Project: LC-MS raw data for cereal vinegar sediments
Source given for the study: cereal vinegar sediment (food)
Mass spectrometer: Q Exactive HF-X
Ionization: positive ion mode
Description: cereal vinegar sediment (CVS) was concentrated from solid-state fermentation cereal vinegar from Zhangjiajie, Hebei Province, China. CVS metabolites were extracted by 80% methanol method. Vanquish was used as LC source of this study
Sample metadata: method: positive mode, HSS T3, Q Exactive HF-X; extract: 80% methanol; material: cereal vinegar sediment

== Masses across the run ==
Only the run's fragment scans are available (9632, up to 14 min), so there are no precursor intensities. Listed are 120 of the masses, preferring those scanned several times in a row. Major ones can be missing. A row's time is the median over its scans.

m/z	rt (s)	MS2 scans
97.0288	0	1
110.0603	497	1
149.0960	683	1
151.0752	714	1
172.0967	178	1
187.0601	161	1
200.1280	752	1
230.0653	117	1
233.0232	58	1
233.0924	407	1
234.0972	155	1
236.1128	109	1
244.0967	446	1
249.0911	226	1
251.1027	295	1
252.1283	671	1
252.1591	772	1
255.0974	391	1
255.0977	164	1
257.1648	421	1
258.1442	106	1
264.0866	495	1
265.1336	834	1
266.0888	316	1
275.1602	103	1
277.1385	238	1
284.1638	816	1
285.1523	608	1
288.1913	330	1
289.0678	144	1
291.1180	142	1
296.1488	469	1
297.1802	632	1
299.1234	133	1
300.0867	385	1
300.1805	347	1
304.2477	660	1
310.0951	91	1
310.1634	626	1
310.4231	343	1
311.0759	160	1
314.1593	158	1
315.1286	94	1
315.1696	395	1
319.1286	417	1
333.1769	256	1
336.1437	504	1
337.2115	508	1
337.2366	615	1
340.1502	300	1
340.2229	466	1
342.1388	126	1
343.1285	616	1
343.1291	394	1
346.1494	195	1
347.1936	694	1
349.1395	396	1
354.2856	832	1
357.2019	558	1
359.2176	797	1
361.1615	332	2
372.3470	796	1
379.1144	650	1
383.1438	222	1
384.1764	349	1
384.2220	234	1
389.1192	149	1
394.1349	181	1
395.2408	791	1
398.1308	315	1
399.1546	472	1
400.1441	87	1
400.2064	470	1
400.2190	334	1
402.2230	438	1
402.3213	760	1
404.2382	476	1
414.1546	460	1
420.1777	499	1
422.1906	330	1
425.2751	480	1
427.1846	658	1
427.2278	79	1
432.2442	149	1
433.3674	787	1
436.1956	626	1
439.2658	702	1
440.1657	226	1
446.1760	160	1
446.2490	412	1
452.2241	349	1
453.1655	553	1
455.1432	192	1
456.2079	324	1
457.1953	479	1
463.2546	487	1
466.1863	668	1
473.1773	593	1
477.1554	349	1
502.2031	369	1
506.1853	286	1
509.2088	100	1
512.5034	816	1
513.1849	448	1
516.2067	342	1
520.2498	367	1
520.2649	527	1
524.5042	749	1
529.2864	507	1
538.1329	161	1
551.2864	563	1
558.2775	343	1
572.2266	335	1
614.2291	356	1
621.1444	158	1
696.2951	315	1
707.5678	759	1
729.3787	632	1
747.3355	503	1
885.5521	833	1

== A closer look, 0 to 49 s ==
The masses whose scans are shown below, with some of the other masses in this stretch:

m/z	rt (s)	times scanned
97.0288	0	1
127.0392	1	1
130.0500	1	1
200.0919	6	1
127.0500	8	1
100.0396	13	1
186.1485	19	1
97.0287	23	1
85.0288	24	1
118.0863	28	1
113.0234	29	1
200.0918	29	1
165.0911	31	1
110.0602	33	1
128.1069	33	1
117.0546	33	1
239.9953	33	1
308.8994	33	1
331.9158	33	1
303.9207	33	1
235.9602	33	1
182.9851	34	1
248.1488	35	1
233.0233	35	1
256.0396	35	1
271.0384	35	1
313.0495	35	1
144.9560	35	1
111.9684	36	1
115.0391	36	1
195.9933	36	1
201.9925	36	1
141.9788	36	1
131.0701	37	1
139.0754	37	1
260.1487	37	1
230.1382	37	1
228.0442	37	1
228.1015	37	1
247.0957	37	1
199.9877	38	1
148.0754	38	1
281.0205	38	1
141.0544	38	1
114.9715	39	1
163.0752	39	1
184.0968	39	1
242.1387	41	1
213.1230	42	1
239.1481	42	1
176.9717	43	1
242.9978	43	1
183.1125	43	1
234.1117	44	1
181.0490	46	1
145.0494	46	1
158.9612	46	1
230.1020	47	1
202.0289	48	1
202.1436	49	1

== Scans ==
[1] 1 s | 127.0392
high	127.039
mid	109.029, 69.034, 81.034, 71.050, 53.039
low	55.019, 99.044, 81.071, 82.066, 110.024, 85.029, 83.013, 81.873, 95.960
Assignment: Composition C6H7O3+; not identified further. Confidence 1.00.
Peak formulas, by exact mass:
- 53.039: C4H5+ loss of C2H2O3
- 55.019: C3H3O+ loss of C3H4O2
- 69.034: C4H5O+ loss of C2H2O2
- 71.050: C4H7O+ loss of C2O2
- 81.034: C5H5O+ loss of CH2O2
- 83.013: C4H3O2+ loss of C2H4O
- 85.029: C4H5O2+ loss of C2H2O
- 99.044: C5H7O2+ loss of CO
- 109.029: C6H5O2+ loss of H2O
- 127.039: precursor

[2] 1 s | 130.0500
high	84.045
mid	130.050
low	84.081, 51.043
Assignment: Composition C5H8NO3+; not identified further. Confidence 1.00.
Ranked candidates:
- 24% glutamic acid, NC(CCC(=O)O)C(=O)O as [M+H-H2O]+
- 8% Pyroglutamic acid, O=C1CCC(C(=O)O)N1 as [M+H]+
- 68% other
Peak formulas, by exact mass:
- 84.045: C4H6NO+ loss of CH2O2
- 130.050: precursor

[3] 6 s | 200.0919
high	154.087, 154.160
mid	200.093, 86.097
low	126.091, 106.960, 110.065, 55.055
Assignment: Composition C9H14NO4+; not identified further. Confidence 0.93.
Ranked candidates for C9H13NO4 [M+H]+:
- 8% Anticapsin, NC(CC1CCC(=O)C2OC12)C(=O)O
- 4% 5,5-dimethyl-3,4-dihydro-2H-pyridine-2,6-dicarboxylic acid, CC1(C)CCC(C(=O)O)N=C1C(=O)O
- 88% other
Peak formulas, by exact mass:
- 55.055: C4H7+
- 86.097: C5H12N+
- 126.091: C7H12NO+ loss of C2H2O3
- 154.087: C8H12NO2+ loss of CH2O2
- 200.093: precursor

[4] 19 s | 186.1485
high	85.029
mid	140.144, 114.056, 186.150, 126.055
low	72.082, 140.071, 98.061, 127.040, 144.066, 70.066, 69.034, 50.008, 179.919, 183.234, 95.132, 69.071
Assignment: C10H20NO2+; most likely C10H19NO2 as [M+H]+. No structure assigned. Confidence 0.94.
Peak formulas, by exact mass:
- 69.034: C4H5O+
- 69.071: C5H9+
- 70.066: C4H8N+
- 72.082: C4H10N+
- 85.029: C4H5O2+
- 98.061: C5H8NO+ loss of C5H12O
- 114.056: C5H8NO2+ loss of C5H12
- 140.144: C9H18N+ loss of CH2O2
- 186.150: precursor

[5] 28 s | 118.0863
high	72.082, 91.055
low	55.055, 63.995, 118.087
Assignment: Composition C5H12NO2+; not identified further. Confidence 1.00. Class: Carboxylic acids and derivatives.
Peak formulas, by exact mass:
- 55.055: C4H7+ loss of CH5NO2
- 72.082: C4H10N+ loss of CH2O2
- 118.087: precursor

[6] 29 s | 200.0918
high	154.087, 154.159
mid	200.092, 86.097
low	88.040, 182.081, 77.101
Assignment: Composition C9H14NO4+; not identified further. Confidence 0.97.
Ranked candidates for C9H13NO4 [M+H]+:
- 8% Anticapsin, NC(CC1CCC(=O)C2OC12)C(=O)O
- 3% 5,5-dimethyl-3,4-dihydro-2H-pyridine-2,6-dicarboxylic acid, CC1(C)CCC(C(=O)O)N=C1C(=O)O
- 89% other
Peak formulas, by exact mass:
- 86.097: C5H12N+
- 88.040: C3H6NO2+
- 154.087: C8H12NO2+ loss of CH2O2
- 182.081: C9H12NO3+ loss of H2O
- 200.092: precursor

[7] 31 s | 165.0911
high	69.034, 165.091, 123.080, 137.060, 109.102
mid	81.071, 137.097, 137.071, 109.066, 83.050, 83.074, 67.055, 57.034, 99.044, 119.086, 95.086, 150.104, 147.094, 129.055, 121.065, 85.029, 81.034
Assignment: Composition C10H13O2+; not identified further. Confidence 1.00.
Peak formulas, by exact mass:
- 57.034: C3H5O+
- 67.055: C5H7+ loss of C5H6O2
- 69.034: C4H5O+ loss of C6H8O
- 81.034: C5H5O+ loss of C5H8O
- 81.071: C6H9+ loss of C4H4O2
- 83.050: C5H7O+ loss of C5H6O
- 85.029: C4H5O2+ loss of C6H8
- 95.086: C7H11+ loss of C3H2O2
- 99.044: C5H7O2+ loss of C5H6
- 109.066: C7H9O+ loss of C3H4O
- 109.102: C8H13+ loss of C2O2
- 119.086: C9H11+ loss of CH2O2
- 121.065: C8H9O+ loss of C2H4O
- 123.080: C8H11O+ loss of C2H2O
- 137.060: C8H9O2+ loss of C2H4
- 137.097: C9H13O+ loss of CO
- 165.091: precursor

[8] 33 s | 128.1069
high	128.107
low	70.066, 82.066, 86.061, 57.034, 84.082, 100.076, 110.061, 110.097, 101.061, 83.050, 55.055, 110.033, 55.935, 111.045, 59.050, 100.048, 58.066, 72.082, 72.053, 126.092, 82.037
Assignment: Composition C7H14NO+; not identified further. A better scan would help confirm this. Confidence 0.98.
Peak formulas, by exact mass:
- 55.055: C4H7+ loss of C3H7NO
- 57.034: C3H5O+ loss of C4H9N
- 58.066: C3H8N+ loss of C4H6O
- 59.050: C3H7O+ loss of C4H7N
- 70.066: C4H8N+ loss of C3H6O
- 72.082: C4H10N+ loss of C3H4O
- 82.066: C5H8N+ loss of C2H6O
- 83.050: C5H7O+ loss of C2H7N
- 84.082: C5H10N+ loss of C2H4O
- 86.061: C4H8NO+ loss of C3H6
- 100.076: C5H10NO+ loss of C2H4
- 110.097: C7H12N+ loss of H2O
- 128.107: precursor

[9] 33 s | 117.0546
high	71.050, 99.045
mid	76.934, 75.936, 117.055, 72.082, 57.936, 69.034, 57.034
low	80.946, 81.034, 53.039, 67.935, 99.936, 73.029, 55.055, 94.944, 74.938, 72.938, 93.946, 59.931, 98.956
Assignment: C5H9O3+; most likely C5H8O3 as [M+H]+. No structure assigned. Confidence 0.89.
Ranked candidates for C5H8O3 [M+H]+:
- 24% Levulinic acid, CC(=O)CCC(=O)O
- 5% 2-hydroxy-1-methylcyclopropane-1-carboxylic acid, CC1(C(=O)O)CC1O
- 71% other
Peak formulas, by exact mass:
- 53.039: C4H5+ loss of CH2O2 + H2O
- 55.055: C4H7+ loss of CH2O3
- 57.034: C3H5O+ loss of C2H4O2
- 69.034: C4H5O+ loss of CH4O2
- 71.050: C4H7O+ loss of CH2O2
- 73.029: C3H5O2+ loss of C2H4O
- 81.034: C5H5O+ loss of 2 H2O
- 99.045: C5H7O2+ loss of H2O
- 117.055: precursor

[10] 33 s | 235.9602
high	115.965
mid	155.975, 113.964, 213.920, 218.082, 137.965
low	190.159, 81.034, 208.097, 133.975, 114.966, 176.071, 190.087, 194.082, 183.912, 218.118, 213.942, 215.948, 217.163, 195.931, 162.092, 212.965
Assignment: No confident match or formula.

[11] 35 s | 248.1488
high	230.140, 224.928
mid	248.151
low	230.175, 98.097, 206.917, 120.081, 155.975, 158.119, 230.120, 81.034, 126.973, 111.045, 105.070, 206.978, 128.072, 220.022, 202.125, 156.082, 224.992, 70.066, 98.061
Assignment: Composition C11H22NO5+; not identified further. This ion alone may not settle the call. Confidence 0.96.
Peak formulas, by exact mass:
- 81.034: C5H5O+
- 98.097: C6H12N+
- 105.070: C8H9+
- 111.045: C6H7O2+
- 120.081: C8H10N+
- 128.072: C6H10NO2+
- 158.119: C8H16NO2+ loss of C3H6O3
- 230.140: C11H20NO4+ loss of H2O
- 248.151: precursor

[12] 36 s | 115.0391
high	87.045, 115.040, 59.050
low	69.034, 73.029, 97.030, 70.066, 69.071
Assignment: C5H7O3+; most likely C5H6O3 as [M+H]+. No structure assigned. Confidence 0.91.
Peak formulas, by exact mass:
- 59.050: C3H7O+ loss of C2O2
- 69.034: C4H5O+ loss of CH2O2
- 73.029: C3H5O2+ loss of C2H2O
- 87.045: C4H7O2+ loss of CO
- 97.030: C5H5O2+ loss of H2O
- 115.040: precursor

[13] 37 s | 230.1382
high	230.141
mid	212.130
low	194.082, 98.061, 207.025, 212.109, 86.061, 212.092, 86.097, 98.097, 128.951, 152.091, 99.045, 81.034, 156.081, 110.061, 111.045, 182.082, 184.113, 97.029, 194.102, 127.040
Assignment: Composition C11H20NO4+; not identified further. Confidence 0.99.
Peak formulas, by exact mass:
- 81.034: C5H5O+
- 86.061: C4H8NO+
- 86.097: C5H12N+
- 97.029: C5H5O2+
- 98.061: C5H8NO+
- 98.097: C6H12N+
- 99.045: C5H7O2+
- 110.061: C6H8NO+
- 111.045: C6H7O2+
- 127.040: C6H7O3+
- 182.082: C9H12NO3+
- 212.130: C11H18NO3+ loss of H2O
- 230.141: precursor

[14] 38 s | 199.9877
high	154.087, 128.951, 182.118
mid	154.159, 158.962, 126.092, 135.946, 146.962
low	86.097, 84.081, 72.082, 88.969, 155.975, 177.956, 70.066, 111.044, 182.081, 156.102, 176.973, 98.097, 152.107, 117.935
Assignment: Reads as inorganic or metal-containing ion. A better scan would help confirm this. Confidence 0.78.

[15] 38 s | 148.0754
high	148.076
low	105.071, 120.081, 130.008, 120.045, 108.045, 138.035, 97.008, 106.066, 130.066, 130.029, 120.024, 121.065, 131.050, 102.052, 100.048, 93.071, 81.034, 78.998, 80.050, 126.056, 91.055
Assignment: Composition C9H10NO+; not identified further. Confidence 0.99.
Peak formulas, by exact mass:
- 80.050: C5H6N+ loss of C4H4O
- 81.034: C5H5O+ loss of C4H5N
- 91.055: C7H7+ loss of C2H3NO
- 93.071: C7H9+ loss of C2HNO
- 105.071: C8H9+ loss of HNCO
- 106.066: C7H8N+ loss of C2H2O
- 108.045: C6H6NO+ loss of C3H4
- 120.045: C7H6NO+ loss of C2H4
- 120.081: C8H10N+ loss of CO
- 121.065: C8H9O+ loss of HCN
- 130.066: C9H8N+ loss of H2O
- 131.050: C9H7O+ loss of NH3
- 148.076: precursor

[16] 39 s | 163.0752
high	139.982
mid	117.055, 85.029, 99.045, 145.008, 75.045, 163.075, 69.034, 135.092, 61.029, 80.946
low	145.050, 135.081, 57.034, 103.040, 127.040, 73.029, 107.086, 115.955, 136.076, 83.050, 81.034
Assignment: Neutral losses: CO to 135.081, C6H6 to 85.029. Low-mass fragments fit 135.081 C9H11O+, 107.086 C8H11+, 99.045 C5H7O2+, 85.029 C4H5O2+, 83.050 C5H7O+, 81.034 C5H5O+, 75.045 C3H7O2+, 73.029 C3H5O2+, 69.034 C4H5O+.

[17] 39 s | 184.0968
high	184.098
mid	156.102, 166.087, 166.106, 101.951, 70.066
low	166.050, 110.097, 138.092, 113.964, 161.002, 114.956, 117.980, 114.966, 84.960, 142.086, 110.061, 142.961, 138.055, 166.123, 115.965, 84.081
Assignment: Ion formula probably C9H14NO3+. Confidence 0.82.
Peak formulas, by exact mass:
- 70.066: C4H8N+
- 84.081: C5H10N+
- 110.061: C6H8NO+ loss of C3H6O2
- 110.097: C7H12N+ loss of C2H2O3
- 138.055: C7H8NO2+ loss of C2H6O
- 138.092: C8H12NO+ loss of CH2O2
- 142.086: C7H12NO2+ loss of C2H2O
- 156.102: C8H14NO2+ loss of CO
- 166.087: C9H12NO2+ loss of H2O
- 184.098: precursor

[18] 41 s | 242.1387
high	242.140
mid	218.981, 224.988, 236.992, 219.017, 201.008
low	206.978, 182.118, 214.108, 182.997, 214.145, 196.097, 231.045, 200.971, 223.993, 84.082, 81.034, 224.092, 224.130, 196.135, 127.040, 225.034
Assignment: Ion formula probably C12H20NO4+. This ion alone may not settle the call.

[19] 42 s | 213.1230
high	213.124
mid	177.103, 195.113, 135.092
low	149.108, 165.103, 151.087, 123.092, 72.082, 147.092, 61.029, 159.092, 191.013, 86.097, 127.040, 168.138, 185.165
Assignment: C10H17N2O3+; most likely C10H16N2O3 as [M+H]+. No structure assigned. Confidence 0.99. Class: Diazines.
Ranked candidates for C10H16N2O3 [M+H]+:
- 8% Cc1cnc(C)c(CC(O)C(O)CO)n1 (in silico)
- 7% 4-(5,6-dimethylpyrazin-2-yl)butane-1,2,3-triol, Cc1ncc(CC(O)C(O)CO)nc1C
- 4% Cc1cnc(CC(O)C(O)CO)c(C)n1 (in silico)
- 81% other
Peak formulas, by exact mass:
- 72.082: C4H10N+
- 123.092: C7H11N2+ loss of C3H6O3
- 135.092: C8H11N2+ loss of C2H6O3
- 147.092: C9H11N2+
- 149.108: C9H13N2+ loss of CH2O2 + H2O
- 151.087: C8H11N2O+ loss of C2H6O2
- 165.103: C9H13N2O+ loss of CH4O2
- 177.103: C10H13N2O+ loss of 2 H2O
- 195.113: C10H15N2O2+ loss of H2O
- 213.124: precursor

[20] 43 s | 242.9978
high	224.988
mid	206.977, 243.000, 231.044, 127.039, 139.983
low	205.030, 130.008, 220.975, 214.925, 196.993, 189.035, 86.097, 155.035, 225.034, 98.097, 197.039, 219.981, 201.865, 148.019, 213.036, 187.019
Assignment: Neutral losses: H2O to 224.988, 2 H2O to 206.977, CH2O2 to 196.993. Low-mass fragments fit 155.035 C7H7O4+.

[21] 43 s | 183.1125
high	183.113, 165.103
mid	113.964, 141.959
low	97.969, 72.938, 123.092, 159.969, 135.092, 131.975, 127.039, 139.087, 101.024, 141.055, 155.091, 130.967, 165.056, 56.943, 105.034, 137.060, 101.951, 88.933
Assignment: Ion formula probably C9H15N2O2+. A better scan would help confirm this.

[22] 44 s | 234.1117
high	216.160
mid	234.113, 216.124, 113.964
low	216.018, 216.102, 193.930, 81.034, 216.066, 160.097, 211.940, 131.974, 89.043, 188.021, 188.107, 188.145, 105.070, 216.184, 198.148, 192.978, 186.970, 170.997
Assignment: Neutral losses: H2O to 216.102. Low-mass fragments fit 81.034 C5H5O+.

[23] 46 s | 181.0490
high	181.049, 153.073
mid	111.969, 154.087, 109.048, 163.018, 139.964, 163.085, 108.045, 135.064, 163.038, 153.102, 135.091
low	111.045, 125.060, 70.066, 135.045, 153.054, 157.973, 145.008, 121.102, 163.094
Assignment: Neutral losses: H2O to 163.038, CO to 153.054, CH2O2 to 135.045. Low-mass fragments fit 125.060 C7H9O2+, 111.045 C6H7O2+, 108.045 C6H6NO+.

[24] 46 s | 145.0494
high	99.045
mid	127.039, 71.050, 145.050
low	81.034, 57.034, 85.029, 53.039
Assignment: Composition C6H9O4+; not identified further. Confidence 1.00.
Peak formulas, by exact mass:
- 71.050: C4H7O+ loss of C2H2O3
- 81.034: C5H5O+ loss of CH2O2 + H2O
- 99.045: C5H7O2+ loss of CH2O2
- 127.039: C6H7O3+ loss of H2O
- 145.050: precursor

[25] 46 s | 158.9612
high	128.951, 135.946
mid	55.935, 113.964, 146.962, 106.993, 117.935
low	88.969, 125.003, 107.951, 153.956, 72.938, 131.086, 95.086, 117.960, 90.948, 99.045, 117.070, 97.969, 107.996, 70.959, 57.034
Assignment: Reads as inorganic or metal-containing ion. Confidence 0.80.

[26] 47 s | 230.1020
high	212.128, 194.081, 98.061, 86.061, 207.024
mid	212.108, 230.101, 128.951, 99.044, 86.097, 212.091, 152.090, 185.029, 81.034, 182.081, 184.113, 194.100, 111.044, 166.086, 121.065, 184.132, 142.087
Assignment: Ion formula probably C10H16NO5+. This spectrum alone may not be enough to confirm it. Confidence 0.83.
Peak formulas, by exact mass:
- 81.034: C5H5O+
- 86.061: C4H8NO+
- 86.097: C5H12N+
- 98.061: C5H8NO+
- 99.044: C5H7O2+
- 111.044: C6H7O2+
- 121.065: C8H9O+
- 142.087: C7H12NO2+ loss of C3H4O3
- 166.086: C9H12NO2+ loss of CH2O2 + H2O
- 182.081: C9H12NO3+ loss of CH4O2
- 194.081: C10H12NO3+ loss of 2 H2O
- 230.101: precursor

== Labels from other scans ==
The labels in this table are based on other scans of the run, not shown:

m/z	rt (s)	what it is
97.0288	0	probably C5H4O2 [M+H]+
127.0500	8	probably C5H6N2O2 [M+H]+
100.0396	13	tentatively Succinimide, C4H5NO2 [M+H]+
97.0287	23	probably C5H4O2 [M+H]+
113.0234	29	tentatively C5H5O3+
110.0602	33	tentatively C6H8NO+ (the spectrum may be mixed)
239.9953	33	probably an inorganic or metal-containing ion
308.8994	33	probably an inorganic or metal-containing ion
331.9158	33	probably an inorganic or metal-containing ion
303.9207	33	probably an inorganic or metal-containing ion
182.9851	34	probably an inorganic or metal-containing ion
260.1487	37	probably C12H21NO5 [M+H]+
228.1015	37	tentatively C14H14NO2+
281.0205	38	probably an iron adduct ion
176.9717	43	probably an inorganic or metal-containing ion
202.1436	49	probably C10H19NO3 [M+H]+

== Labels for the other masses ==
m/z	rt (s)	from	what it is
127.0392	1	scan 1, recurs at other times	C6H7O3+ (perhaps background, or a peak's tail)
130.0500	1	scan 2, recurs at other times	C5H8NO3+ (perhaps background, or a peak's tail)
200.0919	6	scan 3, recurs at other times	C9H14NO4+ (perhaps background, or a peak's tail)
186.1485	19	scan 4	probably C10H19NO2 [M+H]+
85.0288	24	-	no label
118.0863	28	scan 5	C5H12NO2+
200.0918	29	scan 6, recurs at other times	C9H14NO4+ (perhaps background, or a peak's tail)
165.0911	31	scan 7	C10H13O2+
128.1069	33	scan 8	probably C7H14NO+
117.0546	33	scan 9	probably C5H8O3 [M+H]+
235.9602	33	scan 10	no label
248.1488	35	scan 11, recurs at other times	probably C11H22NO5+ (perhaps background, or a peak's tail)
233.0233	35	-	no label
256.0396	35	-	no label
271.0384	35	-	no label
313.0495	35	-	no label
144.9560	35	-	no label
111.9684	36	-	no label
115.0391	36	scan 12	probably C5H6O3 [M+H]+
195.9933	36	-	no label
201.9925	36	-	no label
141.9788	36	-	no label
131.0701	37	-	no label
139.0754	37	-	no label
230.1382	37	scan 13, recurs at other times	C11H20NO4+ (perhaps background, or a peak's tail)
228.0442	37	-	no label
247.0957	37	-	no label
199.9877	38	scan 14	probably an inorganic or metal-containing ion
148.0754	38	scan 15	C9H10NO+
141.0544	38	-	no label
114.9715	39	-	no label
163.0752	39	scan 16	no label
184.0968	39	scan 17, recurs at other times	tentatively C9H14NO3+ (perhaps background, or a peak's tail)
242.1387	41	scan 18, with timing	probably [M+H-H2O]+ of the molecule that gives 260.1487 (C12H21NO5)
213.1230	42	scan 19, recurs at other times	probably C10H16N2O3 [M+H]+ (perhaps background, or a peak's tail)
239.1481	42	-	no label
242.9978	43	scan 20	no label
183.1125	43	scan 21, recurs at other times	tentatively C9H15N2O2+ (perhaps background, or a peak's tail)
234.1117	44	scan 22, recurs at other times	no label (perhaps background, or a peak's tail)
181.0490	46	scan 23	no label
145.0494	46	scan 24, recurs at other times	C6H9O4+ (perhaps background, or a peak's tail)
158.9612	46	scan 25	probably an inorganic or metal-containing ion
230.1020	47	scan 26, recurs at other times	tentatively C10H16NO5+ (perhaps background, or a peak's tail)
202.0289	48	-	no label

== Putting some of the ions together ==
- At 37 s, 2 masses probably come from one molecule, C12H21NO5: 260.1487 [M+H]+ and 242.1387 [M+H-H2O]+.